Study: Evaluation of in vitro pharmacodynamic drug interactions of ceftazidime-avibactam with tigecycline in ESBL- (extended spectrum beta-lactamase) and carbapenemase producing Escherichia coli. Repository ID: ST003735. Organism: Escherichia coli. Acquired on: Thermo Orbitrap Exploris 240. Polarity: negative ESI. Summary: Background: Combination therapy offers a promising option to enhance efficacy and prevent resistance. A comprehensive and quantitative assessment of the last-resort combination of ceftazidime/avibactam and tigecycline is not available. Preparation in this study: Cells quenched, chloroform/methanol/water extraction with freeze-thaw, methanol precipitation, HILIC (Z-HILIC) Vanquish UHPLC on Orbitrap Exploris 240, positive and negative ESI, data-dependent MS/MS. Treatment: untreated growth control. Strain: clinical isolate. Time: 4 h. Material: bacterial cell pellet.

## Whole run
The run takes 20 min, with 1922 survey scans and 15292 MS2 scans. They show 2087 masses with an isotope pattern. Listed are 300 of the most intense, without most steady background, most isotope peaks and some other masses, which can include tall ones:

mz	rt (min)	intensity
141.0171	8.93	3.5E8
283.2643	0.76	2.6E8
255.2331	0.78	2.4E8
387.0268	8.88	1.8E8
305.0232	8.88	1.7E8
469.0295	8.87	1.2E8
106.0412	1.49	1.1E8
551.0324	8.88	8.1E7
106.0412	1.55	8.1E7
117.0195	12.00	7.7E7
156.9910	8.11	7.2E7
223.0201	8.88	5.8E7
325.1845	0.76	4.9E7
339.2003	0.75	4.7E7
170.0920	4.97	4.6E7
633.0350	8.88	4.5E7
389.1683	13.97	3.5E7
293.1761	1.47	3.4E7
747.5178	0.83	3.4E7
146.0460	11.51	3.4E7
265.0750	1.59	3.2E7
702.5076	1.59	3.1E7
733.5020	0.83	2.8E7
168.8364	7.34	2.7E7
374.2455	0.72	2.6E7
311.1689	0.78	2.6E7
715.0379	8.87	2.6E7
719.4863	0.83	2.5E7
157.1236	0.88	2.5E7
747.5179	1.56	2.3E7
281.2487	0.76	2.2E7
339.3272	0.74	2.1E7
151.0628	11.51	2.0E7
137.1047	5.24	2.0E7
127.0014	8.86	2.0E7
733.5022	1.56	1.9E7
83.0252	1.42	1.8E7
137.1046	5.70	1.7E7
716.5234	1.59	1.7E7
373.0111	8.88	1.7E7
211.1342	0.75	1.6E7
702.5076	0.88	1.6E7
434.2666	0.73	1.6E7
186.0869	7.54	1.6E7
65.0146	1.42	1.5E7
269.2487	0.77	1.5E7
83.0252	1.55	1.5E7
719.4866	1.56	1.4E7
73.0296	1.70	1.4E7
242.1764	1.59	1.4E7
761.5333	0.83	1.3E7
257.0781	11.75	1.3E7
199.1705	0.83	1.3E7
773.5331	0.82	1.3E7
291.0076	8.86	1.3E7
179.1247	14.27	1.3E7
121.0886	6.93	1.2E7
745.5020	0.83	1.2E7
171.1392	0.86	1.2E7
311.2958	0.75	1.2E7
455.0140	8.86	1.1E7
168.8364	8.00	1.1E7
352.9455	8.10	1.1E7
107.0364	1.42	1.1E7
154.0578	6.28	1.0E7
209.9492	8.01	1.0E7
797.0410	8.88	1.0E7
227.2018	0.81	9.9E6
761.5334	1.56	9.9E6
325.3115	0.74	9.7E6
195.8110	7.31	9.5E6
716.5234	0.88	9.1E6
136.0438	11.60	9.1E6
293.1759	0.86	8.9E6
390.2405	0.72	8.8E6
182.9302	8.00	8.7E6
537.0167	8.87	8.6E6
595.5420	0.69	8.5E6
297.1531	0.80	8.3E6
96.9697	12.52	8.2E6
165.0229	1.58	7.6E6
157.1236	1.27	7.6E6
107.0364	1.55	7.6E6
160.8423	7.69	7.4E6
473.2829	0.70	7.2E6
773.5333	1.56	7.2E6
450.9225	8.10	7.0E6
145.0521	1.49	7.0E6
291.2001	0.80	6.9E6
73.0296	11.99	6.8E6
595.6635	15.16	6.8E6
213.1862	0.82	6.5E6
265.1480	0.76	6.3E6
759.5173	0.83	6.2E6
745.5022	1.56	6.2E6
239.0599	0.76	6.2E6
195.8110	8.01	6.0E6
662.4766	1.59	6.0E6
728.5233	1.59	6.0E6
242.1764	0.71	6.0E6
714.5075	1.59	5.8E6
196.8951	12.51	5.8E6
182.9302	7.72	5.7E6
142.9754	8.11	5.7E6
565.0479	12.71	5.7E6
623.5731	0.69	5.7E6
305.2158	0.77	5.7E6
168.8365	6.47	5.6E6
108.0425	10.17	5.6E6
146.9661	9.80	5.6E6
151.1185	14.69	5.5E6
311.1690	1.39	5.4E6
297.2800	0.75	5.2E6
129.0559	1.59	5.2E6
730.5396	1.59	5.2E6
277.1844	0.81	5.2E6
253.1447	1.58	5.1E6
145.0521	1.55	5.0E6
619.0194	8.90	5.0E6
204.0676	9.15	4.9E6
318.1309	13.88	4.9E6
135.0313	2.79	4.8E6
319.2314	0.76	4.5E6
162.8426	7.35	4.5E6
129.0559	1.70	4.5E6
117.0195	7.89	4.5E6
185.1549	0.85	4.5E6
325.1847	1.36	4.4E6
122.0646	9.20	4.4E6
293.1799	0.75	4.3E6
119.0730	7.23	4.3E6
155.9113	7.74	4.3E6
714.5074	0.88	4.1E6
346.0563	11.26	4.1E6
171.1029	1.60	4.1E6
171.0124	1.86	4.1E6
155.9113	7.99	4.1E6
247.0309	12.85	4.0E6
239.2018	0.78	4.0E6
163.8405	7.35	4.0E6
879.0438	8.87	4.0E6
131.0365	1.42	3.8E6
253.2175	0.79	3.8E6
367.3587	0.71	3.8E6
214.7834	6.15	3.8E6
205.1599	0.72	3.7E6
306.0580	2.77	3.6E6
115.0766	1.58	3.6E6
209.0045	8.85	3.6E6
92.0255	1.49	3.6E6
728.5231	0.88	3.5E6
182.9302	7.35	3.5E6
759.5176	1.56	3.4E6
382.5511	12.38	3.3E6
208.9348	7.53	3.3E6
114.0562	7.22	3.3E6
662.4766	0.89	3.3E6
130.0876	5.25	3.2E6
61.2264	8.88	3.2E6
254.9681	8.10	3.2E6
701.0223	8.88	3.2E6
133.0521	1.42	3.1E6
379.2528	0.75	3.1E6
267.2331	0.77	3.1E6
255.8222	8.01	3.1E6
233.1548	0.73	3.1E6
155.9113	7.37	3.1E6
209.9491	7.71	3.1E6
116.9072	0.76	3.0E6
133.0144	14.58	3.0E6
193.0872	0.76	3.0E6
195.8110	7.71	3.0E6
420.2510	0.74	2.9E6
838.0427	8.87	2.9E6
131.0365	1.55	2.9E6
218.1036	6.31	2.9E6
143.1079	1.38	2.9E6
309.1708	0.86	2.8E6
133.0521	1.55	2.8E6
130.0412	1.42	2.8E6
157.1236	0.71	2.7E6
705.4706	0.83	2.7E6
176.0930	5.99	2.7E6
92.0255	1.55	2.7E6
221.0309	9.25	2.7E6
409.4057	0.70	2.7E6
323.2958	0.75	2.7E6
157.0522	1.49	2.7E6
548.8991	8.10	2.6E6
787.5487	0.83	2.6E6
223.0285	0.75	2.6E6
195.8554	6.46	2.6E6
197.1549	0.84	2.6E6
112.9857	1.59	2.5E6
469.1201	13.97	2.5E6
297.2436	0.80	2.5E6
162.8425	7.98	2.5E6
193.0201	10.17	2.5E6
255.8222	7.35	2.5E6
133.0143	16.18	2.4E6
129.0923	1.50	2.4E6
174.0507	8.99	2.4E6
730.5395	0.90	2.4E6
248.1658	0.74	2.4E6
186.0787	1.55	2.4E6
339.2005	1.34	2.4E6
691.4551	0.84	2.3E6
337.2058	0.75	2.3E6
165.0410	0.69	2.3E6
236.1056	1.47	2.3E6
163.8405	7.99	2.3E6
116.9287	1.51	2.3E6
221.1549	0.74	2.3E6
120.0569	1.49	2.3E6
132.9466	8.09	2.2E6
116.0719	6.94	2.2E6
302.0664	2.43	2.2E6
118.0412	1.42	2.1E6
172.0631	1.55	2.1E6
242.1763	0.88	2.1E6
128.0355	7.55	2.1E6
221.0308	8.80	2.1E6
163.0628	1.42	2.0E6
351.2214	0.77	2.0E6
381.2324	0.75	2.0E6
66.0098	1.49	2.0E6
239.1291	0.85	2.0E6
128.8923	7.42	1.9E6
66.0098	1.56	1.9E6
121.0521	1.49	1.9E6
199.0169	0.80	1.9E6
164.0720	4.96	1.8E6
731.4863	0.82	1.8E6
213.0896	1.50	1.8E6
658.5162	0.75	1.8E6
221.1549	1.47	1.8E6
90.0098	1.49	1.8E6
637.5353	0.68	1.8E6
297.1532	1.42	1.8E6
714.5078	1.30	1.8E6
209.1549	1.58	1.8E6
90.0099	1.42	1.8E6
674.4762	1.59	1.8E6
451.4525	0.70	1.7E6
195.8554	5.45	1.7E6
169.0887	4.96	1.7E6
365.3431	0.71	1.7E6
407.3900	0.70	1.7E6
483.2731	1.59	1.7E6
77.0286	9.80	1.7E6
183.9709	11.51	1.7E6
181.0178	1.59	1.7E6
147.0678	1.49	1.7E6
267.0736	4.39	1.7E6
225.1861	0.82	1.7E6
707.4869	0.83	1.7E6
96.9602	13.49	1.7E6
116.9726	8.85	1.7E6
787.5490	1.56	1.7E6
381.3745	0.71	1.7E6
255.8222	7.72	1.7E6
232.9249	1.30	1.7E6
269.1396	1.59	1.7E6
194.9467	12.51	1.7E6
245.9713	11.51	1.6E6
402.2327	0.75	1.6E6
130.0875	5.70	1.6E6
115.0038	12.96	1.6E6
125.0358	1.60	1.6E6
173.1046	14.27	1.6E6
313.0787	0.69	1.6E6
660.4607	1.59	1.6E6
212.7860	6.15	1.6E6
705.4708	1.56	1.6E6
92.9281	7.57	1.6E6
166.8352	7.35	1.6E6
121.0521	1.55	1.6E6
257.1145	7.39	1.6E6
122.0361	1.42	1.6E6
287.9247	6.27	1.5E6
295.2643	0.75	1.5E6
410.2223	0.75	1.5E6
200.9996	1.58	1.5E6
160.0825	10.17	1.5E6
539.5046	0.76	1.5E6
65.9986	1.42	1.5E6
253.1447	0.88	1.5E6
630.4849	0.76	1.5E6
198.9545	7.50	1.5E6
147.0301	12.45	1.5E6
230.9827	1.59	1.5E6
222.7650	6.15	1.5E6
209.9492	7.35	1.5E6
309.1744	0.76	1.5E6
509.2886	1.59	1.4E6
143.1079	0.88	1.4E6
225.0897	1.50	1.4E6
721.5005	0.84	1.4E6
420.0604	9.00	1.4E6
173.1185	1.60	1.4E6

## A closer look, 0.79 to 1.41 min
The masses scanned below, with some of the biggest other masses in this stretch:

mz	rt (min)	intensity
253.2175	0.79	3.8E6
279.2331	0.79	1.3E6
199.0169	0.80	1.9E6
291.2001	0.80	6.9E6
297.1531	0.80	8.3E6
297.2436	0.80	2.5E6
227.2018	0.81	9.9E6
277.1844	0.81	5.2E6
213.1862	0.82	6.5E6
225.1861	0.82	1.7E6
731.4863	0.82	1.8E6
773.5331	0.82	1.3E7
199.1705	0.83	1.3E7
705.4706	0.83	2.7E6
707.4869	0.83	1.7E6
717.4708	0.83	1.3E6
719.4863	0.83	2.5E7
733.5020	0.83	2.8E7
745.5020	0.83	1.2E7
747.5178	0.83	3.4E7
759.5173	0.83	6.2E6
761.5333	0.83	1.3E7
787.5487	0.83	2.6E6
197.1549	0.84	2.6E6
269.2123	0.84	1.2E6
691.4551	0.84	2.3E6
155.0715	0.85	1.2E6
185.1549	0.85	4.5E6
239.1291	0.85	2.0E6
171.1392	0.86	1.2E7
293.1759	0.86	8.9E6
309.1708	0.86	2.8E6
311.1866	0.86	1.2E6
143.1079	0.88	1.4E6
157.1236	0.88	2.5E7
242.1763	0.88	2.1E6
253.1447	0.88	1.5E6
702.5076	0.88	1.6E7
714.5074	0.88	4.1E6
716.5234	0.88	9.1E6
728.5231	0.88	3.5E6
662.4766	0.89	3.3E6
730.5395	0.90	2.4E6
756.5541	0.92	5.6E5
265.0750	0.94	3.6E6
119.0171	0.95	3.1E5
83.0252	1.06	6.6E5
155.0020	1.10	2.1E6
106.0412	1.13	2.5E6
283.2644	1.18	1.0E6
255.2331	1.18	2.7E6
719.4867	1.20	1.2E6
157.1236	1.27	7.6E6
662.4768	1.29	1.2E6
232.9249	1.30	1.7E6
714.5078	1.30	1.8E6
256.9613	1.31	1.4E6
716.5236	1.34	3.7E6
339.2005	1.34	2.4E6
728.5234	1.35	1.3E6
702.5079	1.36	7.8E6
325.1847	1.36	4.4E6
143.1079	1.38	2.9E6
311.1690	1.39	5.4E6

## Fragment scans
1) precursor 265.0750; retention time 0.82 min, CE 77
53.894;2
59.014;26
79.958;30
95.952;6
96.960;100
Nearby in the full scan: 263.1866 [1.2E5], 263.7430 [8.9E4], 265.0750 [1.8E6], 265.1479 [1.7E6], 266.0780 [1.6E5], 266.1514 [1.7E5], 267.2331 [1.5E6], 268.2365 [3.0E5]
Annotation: Best ion formula, uncertain: C10H17O6S-.
Assigned peaks:
  m/z 59.014 C2H3O2-
  m/z 96.960 HO4S-

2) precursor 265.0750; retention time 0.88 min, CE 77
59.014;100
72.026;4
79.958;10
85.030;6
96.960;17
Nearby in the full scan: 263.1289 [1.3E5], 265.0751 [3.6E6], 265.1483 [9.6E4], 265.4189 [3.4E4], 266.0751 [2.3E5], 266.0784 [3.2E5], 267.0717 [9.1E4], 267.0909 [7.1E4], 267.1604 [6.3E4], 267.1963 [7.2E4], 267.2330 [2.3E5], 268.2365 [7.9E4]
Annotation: Best ion formula, uncertain: C10H17O6S-. This scan alone may not settle the call.
Assigned peaks:
  m/z 59.014 C2H3O2-
  m/z 85.030 C4H5O2-
  m/z 96.960 HO4S-

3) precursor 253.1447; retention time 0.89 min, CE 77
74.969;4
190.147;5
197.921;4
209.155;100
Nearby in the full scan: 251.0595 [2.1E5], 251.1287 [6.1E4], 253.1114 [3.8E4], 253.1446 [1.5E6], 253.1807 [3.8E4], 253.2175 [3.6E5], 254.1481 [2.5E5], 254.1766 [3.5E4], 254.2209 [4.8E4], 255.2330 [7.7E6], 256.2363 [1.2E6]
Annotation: C14H21O4-; most likely C14H22O4 as [M-H]-. No structure assigned.
Assigned peaks:
  m/z 209.155 C13H21O2- (loss of CO2)
Structure candidates for C14H22O4 [M-H]-, most likely first:
  C=C1C(=O)OC(CCCCCCCC)C1C(=O)O, p=14%
  none of these, p=86%

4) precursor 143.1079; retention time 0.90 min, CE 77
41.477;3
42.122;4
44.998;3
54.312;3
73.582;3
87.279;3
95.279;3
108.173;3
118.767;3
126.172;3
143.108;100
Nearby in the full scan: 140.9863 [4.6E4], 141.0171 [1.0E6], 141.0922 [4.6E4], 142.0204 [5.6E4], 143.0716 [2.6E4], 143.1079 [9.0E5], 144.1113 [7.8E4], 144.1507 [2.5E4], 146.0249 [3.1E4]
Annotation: Composition C8H15O2-; not identified further. This scan alone may not settle the call.

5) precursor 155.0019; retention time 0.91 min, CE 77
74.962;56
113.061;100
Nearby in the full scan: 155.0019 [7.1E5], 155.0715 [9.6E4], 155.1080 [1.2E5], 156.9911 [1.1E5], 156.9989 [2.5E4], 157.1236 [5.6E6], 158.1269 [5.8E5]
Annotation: Best ion formula, uncertain: C3H7O5S-. This scan alone may not settle the call.

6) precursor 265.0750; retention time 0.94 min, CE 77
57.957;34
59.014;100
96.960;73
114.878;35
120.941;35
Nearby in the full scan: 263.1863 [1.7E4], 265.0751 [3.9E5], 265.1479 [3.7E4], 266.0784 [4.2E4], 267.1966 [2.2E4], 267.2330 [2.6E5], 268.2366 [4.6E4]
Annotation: Composition C10H17O6S-; not identified further. This scan alone may not settle the call.
Assigned peaks:
  m/z 59.014 C2H3O2-
  m/z 96.960 HO4S-

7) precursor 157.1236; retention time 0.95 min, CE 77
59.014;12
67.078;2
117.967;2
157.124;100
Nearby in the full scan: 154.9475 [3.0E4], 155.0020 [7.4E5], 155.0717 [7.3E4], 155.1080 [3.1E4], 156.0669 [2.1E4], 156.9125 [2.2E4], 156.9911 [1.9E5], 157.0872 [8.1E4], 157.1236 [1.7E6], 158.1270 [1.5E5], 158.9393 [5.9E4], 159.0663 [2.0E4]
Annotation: C9H17O2-; most likely C9H18O2 as [M-H]-. No structure assigned.
Assigned peaks:
  m/z 59.014 C2H3O2- (loss of C7H14)
  m/z 157.124 C9H17O2- (precursor)

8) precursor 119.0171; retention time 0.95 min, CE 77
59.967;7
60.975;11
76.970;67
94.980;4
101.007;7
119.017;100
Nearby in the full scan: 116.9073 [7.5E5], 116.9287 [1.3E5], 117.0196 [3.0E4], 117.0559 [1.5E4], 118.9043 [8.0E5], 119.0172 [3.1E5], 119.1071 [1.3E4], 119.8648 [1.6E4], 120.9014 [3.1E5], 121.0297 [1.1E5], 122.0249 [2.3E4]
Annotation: Best ion formula, uncertain: C4H7O2S-. Likely class: Sulfonyls. The spectrum may be mixed.
Assigned peaks:
  m/z 60.975 CHOS- (loss of C3H6O)
  m/z 76.970 CHO2S- (loss of C3H6)
  m/z 101.007 C4H5OS- (loss of H2O)
  m/z 119.017 C4H7O2S- (precursor)

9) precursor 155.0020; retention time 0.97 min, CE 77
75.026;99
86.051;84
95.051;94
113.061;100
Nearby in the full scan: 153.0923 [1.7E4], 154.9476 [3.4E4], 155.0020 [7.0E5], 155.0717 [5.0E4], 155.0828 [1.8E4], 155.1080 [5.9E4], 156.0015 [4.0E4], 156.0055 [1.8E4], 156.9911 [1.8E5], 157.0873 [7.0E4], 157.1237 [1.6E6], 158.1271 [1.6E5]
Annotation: Best ion formula, uncertain: C3H7O5S-. This scan alone may not settle the call.

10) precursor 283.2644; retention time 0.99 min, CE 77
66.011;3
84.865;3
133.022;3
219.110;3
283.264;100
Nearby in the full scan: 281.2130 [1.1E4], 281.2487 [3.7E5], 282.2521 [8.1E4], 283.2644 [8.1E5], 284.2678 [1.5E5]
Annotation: Best ion formula, uncertain: C18H35O2-.

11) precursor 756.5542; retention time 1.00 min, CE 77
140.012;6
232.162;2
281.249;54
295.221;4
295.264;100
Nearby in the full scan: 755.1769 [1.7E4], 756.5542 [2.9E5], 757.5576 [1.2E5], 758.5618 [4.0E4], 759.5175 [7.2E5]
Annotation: Level 3: PE 18:1_19:1 | C42H80NO8P | [M-H]-. Double-bond positions are not determined.
Assigned peaks:
  m/z 140.012 C2H7NO4P-
  m/z 281.249 C18H33O2-
  m/z 295.264 C19H35O2-

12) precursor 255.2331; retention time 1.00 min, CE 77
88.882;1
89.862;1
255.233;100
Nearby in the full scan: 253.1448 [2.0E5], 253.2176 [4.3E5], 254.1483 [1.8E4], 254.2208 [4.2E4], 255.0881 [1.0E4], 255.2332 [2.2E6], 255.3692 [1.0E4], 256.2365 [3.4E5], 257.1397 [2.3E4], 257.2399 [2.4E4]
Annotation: Best ion formula, uncertain: C16H31O2-. This scan alone may not settle the call.

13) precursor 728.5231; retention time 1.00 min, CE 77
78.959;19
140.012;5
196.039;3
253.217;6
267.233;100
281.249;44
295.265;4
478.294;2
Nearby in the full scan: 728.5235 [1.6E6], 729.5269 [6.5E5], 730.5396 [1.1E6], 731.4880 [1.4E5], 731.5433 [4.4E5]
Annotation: Level 3: PE 17:1_18:1 | C40H76NO8P | [M-H]-. Double-bond positions are not determined.
Assigned peaks:
  m/z 78.959 O3P-
  m/z 140.012 C2H7NO4P-
  m/z 253.217 C16H29O2-
  m/z 267.233 C17H31O2-
  m/z 281.249 C18H33O2-

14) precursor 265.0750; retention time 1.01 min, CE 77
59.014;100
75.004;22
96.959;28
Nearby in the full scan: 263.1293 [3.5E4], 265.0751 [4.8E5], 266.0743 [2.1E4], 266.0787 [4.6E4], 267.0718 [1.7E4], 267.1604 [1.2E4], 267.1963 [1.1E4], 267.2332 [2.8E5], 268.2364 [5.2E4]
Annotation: C10H17O6S-; most likely C10H18O6S as [M-H]-. No structure assigned.
Assigned peaks:
  m/z 59.014 C2H3O2-
  m/z 96.959 HO4S-

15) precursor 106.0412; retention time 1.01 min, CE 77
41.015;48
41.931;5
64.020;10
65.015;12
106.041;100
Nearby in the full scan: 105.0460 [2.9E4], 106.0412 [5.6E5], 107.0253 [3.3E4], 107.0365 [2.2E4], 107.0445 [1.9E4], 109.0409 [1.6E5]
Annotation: Composition C5H4N3-; not identified further.
Assigned peaks:
  m/z 64.020 C4H2N- (loss of CH2N2)
  m/z 65.015 C3HN2- (loss of C2H3N)
  m/z 106.041 C5H4N3- (precursor)

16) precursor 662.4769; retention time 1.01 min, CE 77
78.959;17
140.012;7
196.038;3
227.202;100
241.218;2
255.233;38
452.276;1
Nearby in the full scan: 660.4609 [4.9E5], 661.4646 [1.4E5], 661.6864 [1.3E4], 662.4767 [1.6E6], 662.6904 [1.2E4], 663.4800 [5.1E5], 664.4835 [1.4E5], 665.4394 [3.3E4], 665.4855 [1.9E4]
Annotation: [M-H]- of PE 14:0_16:0, C35H70NO8P (rule-based lipid annotation). Branching and the place of the chain on the backbone are not determined.
Assigned peaks:
  m/z 78.959 O3P-
  m/z 140.012 C2H7NO4P-
  m/z 227.202 C14H27O2-
  m/z 255.233 C16H31O2-

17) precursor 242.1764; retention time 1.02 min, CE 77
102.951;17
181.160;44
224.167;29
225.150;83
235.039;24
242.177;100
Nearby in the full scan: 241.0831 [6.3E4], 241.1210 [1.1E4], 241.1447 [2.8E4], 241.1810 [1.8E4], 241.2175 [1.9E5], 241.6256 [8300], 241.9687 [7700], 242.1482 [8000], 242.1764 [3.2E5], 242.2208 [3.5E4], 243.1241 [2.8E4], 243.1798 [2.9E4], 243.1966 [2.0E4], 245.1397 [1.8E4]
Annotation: Composition C13H24NO3-; not identified further.
Assigned peaks:
  m/z 181.160 C12H21O- (loss of CH3NO2)
  m/z 224.167 C13H22NO2- (loss of H2O)
  m/z 225.150 C13H21O3- (loss of NH3)
  m/z 242.177 C13H24NO3- (precursor)
Structure candidates for C13H25NO3 [M-H]-, most likely first:
  2-amino-4-oxotridecanoic acid, CCCCCCCCCC(=O)CC(N)C(=O)O, p=10%
  13-amino-13-oxotridecanoic acid, NC(=O)CCCCCCCCCCCC(=O)O (in silico), p=3%
  2-amino-8-oxotridecanoic acid, CCCCCC(=O)CCCCCC(N)C(=O)O, p=3%
  none of these, p=84%

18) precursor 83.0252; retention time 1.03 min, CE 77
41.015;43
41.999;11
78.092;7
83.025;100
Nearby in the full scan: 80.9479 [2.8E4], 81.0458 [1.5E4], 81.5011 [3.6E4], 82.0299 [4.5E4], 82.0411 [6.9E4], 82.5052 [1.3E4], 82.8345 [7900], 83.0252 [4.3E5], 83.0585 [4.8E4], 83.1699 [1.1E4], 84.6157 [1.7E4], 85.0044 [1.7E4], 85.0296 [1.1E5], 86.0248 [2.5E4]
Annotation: Composition C3H3N2O-; not identified further.
Assigned peaks:
  m/z 41.999 CNO- (loss of C2H3N)
  m/z 83.025 C3H3N2O- (precursor)
Structure candidates for C3H4N2O [M-H]-, most likely first:
  1,3-Dihydroimidazol-2-one, O=c1[nH]cc[nH]1, p=28%
  4H-1,3-oxazol-5-imine, N=C1CN=CO1, p=4%
  Cyanoacetamide, N#CCC(N)=O, p=4%
  none of these, p=64%

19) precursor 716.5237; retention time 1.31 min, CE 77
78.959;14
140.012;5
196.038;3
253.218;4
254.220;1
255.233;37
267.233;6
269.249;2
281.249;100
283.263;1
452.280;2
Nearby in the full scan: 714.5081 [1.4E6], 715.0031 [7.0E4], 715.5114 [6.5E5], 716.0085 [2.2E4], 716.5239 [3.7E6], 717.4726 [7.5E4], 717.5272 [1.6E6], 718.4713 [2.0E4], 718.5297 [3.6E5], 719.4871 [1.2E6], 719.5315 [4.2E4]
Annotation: Lipid: PE 16:0_18:1 (C39H76NO8P, [M-H]-).
Assigned peaks:
  m/z 78.959 O3P-
  m/z 140.012 C2H7NO4P-
  m/z 253.218 C16H29O2-
  m/z 255.233 C16H31O2-
  m/z 267.233 C17H31O2-
  m/z 281.249 C18H33O2-

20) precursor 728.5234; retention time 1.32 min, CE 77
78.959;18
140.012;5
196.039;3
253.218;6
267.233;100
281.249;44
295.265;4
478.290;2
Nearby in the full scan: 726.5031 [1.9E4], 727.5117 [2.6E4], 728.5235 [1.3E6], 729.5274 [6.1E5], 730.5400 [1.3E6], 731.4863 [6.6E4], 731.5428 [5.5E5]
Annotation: PE 17:1_18:1, C40H76NO8P, [M-H]-; phosphatidylethanolamine by its class-specific fragments.
Assigned peaks:
  m/z 78.959 O3P-
  m/z 140.012 C2H7NO4P-
  m/z 253.218 C16H29O2-
  m/z 267.233 C17H31O2-
  m/z 281.249 C18H33O2-
  m/z 295.265 C19H35O2-

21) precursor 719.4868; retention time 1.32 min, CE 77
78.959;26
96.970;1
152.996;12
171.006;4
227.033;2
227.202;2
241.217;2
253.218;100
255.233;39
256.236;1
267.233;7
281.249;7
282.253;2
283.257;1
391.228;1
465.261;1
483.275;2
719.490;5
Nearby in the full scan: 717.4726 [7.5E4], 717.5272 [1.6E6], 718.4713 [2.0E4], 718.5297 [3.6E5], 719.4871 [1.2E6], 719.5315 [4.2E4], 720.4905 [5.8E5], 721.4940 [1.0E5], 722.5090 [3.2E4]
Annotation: The fragments point to phosphatidylglycerol (or its isomer BMP): PG 16:0_16:1, C38H73O10P, [M-H]-. Chain lengths come from the fragments; sn-positions and double-bond positions are open.
Assigned peaks:
  m/z 78.959 O3P-
  m/z 152.996 C3H6O5P-
  m/z 171.006 C3H8O6P-
  m/z 253.218 C16H29O2-
  m/z 255.233 C16H31O2-
  m/z 267.233 C17H31O2-
  m/z 281.249 C18H33O2-
  m/z 719.490 C38H72O10P- (precursor)

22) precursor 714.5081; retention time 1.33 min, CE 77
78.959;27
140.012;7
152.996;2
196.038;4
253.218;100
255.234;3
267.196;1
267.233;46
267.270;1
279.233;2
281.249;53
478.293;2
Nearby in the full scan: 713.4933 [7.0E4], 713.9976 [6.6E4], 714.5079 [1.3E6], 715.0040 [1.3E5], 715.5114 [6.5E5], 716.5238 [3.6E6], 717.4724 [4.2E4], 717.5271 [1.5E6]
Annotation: phosphatidylethanolamine; PE 34:2; C39H74NO8P; [M-H]-. Only the total of carbons and double bonds is known.
Assigned peaks:
  m/z 78.959 O3P-
  m/z 140.012 C2H7NO4P-
  m/z 196.038 C5H11NO5P-
  m/z 253.218 C16H29O2-
  m/z 267.233 C17H31O2-
  m/z 281.249 C18H33O2-

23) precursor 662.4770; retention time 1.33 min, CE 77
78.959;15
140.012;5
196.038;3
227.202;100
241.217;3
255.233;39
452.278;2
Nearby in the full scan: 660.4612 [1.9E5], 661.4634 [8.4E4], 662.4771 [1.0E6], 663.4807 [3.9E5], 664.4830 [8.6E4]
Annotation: The fragments point to phosphatidylethanolamine: PE 14:0_16:0, C35H70NO8P, [M-H]-. Branching and the place of the chain on the backbone are not determined.
Assigned peaks:
  m/z 78.959 O3P-
  m/z 140.012 C2H7NO4P-
  m/z 227.202 C14H27O2-
  m/z 255.233 C16H31O2-

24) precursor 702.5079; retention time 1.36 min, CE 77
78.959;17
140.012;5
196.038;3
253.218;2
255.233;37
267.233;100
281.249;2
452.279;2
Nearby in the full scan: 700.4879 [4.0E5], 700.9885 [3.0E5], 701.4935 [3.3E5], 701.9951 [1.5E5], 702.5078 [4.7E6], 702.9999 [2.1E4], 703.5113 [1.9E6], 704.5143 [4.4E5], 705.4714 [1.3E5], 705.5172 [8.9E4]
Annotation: Fragments are those of a phosphatidylethanolamine. Mass fits PE 16:0_17:1, C38H74NO8P, as [M-H]-. Double-bond positions are not determined.
Assigned peaks:
  m/z 78.959 O3P-
  m/z 140.012 C2H7NO4P-
  m/z 255.233 C16H31O2-
  m/z 267.233 C17H31O2-

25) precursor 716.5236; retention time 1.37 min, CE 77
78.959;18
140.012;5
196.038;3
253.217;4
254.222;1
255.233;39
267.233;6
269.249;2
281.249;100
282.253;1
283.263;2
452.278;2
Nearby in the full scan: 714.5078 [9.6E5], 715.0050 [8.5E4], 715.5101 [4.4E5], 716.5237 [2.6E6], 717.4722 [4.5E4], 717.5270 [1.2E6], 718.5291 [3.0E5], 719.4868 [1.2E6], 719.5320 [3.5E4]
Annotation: [M-H]- of PE 16:0_18:1, C39H76NO8P (rule-based lipid annotation).
Assigned peaks:
  m/z 78.959 O3P-
  m/z 140.012 C2H7NO4P-
  m/z 253.217 C16H29O2-
  m/z 255.233 C16H31O2-
  m/z 267.233 C17H31O2-
  m/z 281.249 C18H33O2-

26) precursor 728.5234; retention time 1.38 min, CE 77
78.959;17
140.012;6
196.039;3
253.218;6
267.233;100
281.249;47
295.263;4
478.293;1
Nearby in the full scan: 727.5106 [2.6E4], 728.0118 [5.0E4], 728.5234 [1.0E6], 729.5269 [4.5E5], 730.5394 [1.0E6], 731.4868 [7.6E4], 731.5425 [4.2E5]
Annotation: PE 17:1_18:1, C40H76NO8P, [M-H]-; phosphatidylethanolamine by its class-specific fragments.
Assigned peaks:
  m/z 78.959 O3P-
  m/z 140.012 C2H7NO4P-
  m/z 253.218 C16H29O2-
  m/z 267.233 C17H31O2-
  m/z 281.249 C18H33O2-
  m/z 295.263 C19H35O2-

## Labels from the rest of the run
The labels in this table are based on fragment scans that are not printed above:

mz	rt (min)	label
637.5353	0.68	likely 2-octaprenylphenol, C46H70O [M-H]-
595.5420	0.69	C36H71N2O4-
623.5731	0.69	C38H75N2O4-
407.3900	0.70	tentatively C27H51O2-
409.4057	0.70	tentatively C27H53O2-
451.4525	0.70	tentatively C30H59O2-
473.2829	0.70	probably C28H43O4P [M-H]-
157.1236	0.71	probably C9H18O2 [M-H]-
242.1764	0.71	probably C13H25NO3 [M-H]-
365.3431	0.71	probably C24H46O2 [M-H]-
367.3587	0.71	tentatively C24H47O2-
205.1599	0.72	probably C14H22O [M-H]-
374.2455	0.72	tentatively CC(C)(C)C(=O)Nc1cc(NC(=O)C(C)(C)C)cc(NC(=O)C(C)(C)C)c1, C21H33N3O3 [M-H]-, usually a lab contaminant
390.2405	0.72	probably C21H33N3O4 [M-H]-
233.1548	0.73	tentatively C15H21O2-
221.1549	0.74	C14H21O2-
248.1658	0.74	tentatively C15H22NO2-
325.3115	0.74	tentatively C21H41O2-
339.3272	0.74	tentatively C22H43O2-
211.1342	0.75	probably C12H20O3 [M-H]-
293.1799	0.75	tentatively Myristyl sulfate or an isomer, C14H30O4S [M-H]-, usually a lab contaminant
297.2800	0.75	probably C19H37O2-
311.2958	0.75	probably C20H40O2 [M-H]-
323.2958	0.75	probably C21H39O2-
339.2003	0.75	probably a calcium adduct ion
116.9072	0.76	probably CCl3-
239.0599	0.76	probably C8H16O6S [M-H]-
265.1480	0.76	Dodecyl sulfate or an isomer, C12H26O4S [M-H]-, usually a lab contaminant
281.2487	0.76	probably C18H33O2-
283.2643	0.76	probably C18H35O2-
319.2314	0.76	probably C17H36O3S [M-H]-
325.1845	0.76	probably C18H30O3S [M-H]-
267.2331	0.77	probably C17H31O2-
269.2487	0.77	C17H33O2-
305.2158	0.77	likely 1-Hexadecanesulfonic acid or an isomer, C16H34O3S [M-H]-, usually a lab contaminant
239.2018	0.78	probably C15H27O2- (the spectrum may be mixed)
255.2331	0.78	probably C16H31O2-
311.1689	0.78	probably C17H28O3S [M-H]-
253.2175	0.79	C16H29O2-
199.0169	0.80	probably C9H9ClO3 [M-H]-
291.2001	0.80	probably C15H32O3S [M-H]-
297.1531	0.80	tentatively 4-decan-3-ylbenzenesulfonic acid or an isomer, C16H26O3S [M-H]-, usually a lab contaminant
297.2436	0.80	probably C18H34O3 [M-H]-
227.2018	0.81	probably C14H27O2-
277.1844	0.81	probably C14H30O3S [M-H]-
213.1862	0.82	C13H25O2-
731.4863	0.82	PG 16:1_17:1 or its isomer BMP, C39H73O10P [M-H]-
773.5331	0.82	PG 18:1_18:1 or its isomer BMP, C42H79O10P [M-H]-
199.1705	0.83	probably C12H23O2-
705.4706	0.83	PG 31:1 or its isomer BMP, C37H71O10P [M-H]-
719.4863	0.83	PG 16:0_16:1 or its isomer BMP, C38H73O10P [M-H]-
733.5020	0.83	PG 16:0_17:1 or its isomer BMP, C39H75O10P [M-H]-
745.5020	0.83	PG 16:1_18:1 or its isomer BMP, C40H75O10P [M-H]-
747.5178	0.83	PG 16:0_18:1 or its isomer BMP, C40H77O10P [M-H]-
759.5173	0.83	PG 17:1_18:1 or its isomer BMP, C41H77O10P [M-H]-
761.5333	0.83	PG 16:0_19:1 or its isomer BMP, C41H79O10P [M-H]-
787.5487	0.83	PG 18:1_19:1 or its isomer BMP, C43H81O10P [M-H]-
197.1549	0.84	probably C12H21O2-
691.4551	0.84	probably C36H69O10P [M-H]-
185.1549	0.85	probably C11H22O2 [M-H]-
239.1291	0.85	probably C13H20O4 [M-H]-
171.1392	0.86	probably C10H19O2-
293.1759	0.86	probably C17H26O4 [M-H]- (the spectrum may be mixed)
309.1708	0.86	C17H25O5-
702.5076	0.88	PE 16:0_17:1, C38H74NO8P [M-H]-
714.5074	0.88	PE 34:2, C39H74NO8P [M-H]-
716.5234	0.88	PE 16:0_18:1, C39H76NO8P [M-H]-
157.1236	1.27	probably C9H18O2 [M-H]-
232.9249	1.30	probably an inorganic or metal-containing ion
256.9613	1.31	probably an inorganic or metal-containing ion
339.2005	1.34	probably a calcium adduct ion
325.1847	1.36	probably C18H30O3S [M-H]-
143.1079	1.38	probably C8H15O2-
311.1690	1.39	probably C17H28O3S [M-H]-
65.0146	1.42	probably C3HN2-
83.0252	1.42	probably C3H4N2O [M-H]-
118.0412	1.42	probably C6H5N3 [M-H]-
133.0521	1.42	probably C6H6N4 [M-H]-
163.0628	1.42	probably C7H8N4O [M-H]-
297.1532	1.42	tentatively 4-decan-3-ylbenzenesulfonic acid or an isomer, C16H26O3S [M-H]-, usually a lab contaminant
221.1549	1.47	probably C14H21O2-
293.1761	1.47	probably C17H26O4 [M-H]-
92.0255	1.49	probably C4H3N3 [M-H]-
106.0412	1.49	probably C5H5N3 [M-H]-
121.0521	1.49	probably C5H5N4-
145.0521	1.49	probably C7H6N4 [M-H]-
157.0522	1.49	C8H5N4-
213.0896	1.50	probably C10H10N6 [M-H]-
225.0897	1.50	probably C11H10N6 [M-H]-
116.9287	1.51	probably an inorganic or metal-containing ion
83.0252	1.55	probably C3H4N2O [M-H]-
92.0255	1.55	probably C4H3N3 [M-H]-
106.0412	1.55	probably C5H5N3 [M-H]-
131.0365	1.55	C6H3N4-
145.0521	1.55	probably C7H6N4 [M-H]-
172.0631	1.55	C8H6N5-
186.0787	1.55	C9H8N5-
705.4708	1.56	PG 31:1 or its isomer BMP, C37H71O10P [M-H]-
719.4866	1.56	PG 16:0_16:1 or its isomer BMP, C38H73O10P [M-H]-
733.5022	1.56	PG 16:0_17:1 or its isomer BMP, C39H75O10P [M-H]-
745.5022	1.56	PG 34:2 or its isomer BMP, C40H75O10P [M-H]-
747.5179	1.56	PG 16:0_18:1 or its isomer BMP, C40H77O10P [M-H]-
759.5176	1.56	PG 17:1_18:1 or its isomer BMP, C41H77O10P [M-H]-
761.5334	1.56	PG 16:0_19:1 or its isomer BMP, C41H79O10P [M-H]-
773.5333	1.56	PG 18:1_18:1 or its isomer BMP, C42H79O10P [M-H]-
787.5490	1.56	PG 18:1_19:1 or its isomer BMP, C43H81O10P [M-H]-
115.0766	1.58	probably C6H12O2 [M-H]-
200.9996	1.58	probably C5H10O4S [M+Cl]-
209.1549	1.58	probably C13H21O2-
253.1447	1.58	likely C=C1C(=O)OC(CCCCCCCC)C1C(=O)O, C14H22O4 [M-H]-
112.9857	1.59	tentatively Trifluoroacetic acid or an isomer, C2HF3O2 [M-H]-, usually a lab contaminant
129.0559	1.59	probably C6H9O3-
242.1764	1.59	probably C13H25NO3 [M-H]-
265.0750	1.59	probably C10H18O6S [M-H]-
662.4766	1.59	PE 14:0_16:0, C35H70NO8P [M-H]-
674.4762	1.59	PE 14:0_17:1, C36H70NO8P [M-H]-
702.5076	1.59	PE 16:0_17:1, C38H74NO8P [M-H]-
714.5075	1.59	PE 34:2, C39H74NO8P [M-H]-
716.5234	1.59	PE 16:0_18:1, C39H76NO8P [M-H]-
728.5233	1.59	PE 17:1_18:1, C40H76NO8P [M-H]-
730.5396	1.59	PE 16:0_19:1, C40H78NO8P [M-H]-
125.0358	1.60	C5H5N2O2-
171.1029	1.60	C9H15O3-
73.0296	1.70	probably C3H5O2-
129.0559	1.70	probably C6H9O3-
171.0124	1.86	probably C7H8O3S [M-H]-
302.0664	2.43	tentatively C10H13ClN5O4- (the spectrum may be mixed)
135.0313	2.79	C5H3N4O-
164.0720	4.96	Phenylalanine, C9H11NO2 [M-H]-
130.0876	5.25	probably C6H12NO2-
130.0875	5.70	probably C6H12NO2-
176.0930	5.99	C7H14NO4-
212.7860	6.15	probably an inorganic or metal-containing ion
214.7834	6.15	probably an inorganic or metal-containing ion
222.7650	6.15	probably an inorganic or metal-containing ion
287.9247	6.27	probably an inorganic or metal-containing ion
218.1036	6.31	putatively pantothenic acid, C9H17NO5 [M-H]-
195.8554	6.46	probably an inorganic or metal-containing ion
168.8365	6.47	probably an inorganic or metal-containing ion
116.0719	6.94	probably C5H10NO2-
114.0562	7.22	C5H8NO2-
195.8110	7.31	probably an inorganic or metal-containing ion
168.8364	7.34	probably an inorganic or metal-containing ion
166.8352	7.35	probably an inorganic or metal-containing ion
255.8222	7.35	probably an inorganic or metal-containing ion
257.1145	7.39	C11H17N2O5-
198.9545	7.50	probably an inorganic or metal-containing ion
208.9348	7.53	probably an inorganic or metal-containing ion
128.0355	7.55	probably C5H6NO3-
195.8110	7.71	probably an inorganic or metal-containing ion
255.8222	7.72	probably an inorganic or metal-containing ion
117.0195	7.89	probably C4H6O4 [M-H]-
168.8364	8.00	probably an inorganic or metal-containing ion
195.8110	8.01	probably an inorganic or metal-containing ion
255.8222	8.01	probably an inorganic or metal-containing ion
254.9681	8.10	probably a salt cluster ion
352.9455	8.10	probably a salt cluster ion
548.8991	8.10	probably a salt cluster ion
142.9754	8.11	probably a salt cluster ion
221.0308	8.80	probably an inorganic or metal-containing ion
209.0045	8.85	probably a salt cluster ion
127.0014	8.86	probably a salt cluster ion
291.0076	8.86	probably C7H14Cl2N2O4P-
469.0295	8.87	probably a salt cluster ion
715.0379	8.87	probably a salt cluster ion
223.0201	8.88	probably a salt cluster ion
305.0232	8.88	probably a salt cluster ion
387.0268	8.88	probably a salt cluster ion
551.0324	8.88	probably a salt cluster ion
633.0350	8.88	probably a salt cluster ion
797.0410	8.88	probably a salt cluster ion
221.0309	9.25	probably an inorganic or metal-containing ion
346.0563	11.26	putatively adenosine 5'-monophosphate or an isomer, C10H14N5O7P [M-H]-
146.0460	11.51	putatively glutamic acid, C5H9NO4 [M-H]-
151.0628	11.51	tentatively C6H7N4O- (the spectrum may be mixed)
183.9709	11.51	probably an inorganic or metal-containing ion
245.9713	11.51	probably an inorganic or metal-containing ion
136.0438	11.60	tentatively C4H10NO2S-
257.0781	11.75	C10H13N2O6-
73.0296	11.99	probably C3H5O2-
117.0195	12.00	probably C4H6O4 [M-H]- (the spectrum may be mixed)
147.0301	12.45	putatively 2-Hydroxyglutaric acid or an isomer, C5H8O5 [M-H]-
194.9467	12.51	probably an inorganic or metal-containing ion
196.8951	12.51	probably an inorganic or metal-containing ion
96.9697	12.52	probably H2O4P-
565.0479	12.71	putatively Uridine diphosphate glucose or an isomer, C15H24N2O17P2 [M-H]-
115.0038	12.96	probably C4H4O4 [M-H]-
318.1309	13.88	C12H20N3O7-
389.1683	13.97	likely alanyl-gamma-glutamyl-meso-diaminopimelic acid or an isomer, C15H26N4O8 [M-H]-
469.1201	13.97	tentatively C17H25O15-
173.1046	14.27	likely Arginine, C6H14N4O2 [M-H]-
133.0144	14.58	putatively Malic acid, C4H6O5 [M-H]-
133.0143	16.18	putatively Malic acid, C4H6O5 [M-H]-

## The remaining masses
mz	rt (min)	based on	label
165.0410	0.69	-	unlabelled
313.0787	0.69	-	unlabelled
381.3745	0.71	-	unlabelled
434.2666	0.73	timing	probably [M+CH3COO]- of the molecule that gives 374.2455 (C21H33N3O3), usually a lab contaminant
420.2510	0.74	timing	probably [M+HCOO]- of the molecule that gives 374.2455 (C21H33N3O3), usually a lab contaminant
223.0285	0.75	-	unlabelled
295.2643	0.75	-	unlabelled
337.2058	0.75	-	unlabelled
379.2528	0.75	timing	probably [M+CH3COO]- of the molecule that gives 319.2314 (C17H36O3S)
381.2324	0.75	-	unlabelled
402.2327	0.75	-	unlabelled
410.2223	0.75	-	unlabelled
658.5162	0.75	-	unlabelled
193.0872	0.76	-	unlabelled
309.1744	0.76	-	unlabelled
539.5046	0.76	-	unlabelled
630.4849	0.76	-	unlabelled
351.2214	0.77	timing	probably [M+HCOO]- of the molecule that gives 305.2158 (likely 1-Hexadecanesulfonic acid or an isomer), usually a lab contaminant
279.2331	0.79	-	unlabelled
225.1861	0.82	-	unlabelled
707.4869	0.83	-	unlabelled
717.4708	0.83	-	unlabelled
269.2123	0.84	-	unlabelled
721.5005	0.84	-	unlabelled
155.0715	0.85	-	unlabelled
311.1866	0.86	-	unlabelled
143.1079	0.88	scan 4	probably C8H15O2-
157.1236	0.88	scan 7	probably C9H18O2 [M-H]-
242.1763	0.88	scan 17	C13H24NO3-
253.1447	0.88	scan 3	probably C14H22O4 [M-H]-
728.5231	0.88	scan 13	PE 17:1_18:1, C40H76NO8P [M-H]-
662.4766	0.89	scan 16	PE 14:0_16:0, C35H70NO8P [M-H]-
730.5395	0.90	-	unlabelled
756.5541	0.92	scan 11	PE 18:1_19:1, C42H80NO8P [M-H]-
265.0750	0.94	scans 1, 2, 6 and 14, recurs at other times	probably C10H18O6S [M-H]- (perhaps background, or a peak's tail)
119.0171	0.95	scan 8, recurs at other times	tentatively C4H7O2S- (the spectrum may be mixed) (perhaps background, or a peak's tail)
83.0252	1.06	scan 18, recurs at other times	C3H3N2O- (perhaps background, or a peak's tail)
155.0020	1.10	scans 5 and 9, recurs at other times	tentatively C3H7O5S- (perhaps background, or a peak's tail)
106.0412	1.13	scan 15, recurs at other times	C5H4N3- (perhaps background, or a peak's tail)
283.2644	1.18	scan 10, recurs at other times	tentatively C18H35O2- (perhaps background, or a peak's tail)
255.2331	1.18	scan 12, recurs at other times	tentatively C16H31O2- (perhaps background, or a peak's tail)
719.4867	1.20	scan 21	PG 16:0_16:1 or its isomer BMP, C38H73O10P [M-H]-
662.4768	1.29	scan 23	PE 14:0_16:0, C35H70NO8P [M-H]-
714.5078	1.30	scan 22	PE 34:2, C39H74NO8P [M-H]-
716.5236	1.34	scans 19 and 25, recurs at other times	PE 16:0_18:1, C39H76NO8P [M-H]- (perhaps background, or a peak's tail)
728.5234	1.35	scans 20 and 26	PE 17:1_18:1, C40H76NO8P [M-H]-
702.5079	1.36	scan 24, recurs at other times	PE 16:0_17:1, C38H74NO8P [M-H]- (perhaps background, or a peak's tail)
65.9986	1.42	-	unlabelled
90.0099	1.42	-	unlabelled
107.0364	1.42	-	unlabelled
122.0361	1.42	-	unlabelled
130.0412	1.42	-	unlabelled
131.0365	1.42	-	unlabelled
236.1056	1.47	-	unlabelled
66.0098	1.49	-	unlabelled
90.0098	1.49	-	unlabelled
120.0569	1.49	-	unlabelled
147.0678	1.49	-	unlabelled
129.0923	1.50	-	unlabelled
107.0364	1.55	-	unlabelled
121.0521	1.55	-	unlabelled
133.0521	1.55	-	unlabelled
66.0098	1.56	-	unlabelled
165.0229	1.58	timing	probably [M-H]- of the molecule that gives 200.9996 (C5H10O4S)
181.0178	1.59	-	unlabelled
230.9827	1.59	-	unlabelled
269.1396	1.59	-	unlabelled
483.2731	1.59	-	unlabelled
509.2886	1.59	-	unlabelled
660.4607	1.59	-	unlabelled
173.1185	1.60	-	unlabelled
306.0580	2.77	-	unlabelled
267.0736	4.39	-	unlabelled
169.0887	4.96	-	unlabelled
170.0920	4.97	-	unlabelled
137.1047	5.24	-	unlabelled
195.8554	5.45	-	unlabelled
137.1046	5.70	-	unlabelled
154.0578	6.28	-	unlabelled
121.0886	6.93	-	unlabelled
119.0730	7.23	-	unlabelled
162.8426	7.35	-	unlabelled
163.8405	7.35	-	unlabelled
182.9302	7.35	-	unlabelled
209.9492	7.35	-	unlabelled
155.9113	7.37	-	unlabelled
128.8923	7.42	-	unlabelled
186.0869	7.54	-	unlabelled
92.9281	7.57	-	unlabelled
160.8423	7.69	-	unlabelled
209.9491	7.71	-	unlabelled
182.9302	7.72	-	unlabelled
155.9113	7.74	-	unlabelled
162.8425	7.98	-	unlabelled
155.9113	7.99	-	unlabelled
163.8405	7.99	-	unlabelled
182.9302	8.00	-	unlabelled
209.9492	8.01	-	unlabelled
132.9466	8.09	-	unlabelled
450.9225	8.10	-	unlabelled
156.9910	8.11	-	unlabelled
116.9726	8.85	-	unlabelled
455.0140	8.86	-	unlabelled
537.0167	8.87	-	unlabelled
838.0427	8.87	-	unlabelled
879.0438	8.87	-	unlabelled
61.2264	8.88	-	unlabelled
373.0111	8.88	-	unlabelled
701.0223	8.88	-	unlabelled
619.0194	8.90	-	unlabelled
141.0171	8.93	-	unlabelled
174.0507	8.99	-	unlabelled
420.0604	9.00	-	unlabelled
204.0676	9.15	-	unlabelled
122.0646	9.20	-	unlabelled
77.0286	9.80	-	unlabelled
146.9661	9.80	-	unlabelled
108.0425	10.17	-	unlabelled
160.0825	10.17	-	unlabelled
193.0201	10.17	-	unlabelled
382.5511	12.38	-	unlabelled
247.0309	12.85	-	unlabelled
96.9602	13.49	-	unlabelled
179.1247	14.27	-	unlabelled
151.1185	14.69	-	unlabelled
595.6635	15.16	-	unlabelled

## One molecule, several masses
- At 0.72 min, 3 masses probably come from one molecule, tentatively CC(C)(C)C(=O)Nc1cc(NC(=O)C(C)(C)C)cc(NC(=O)C(C)(C)C)c1 (C21H33N3O3), usually a lab contaminant: 374.2455 [M-H]-, 420.2510 [M+HCOO]- and 434.2666 [M+CH3COO]-.
- At 0.76 min, 2 masses probably come from one molecule, C17H36O3S: 319.2314 [M-H]- and 379.2528 [M+CH3COO]-.
- At 0.77 min, 2 masses probably come from one molecule, likely 1-Hexadecanesulfonic acid or an isomer (C16H34O3S), usually a lab contaminant: 305.2158 [M-H]- and 351.2214 [M+HCOO]-.
- At 1.58 min, 2 masses probably come from one molecule, C5H10O4S: 200.9996 [M+Cl]- and 165.0229 [M-H]-.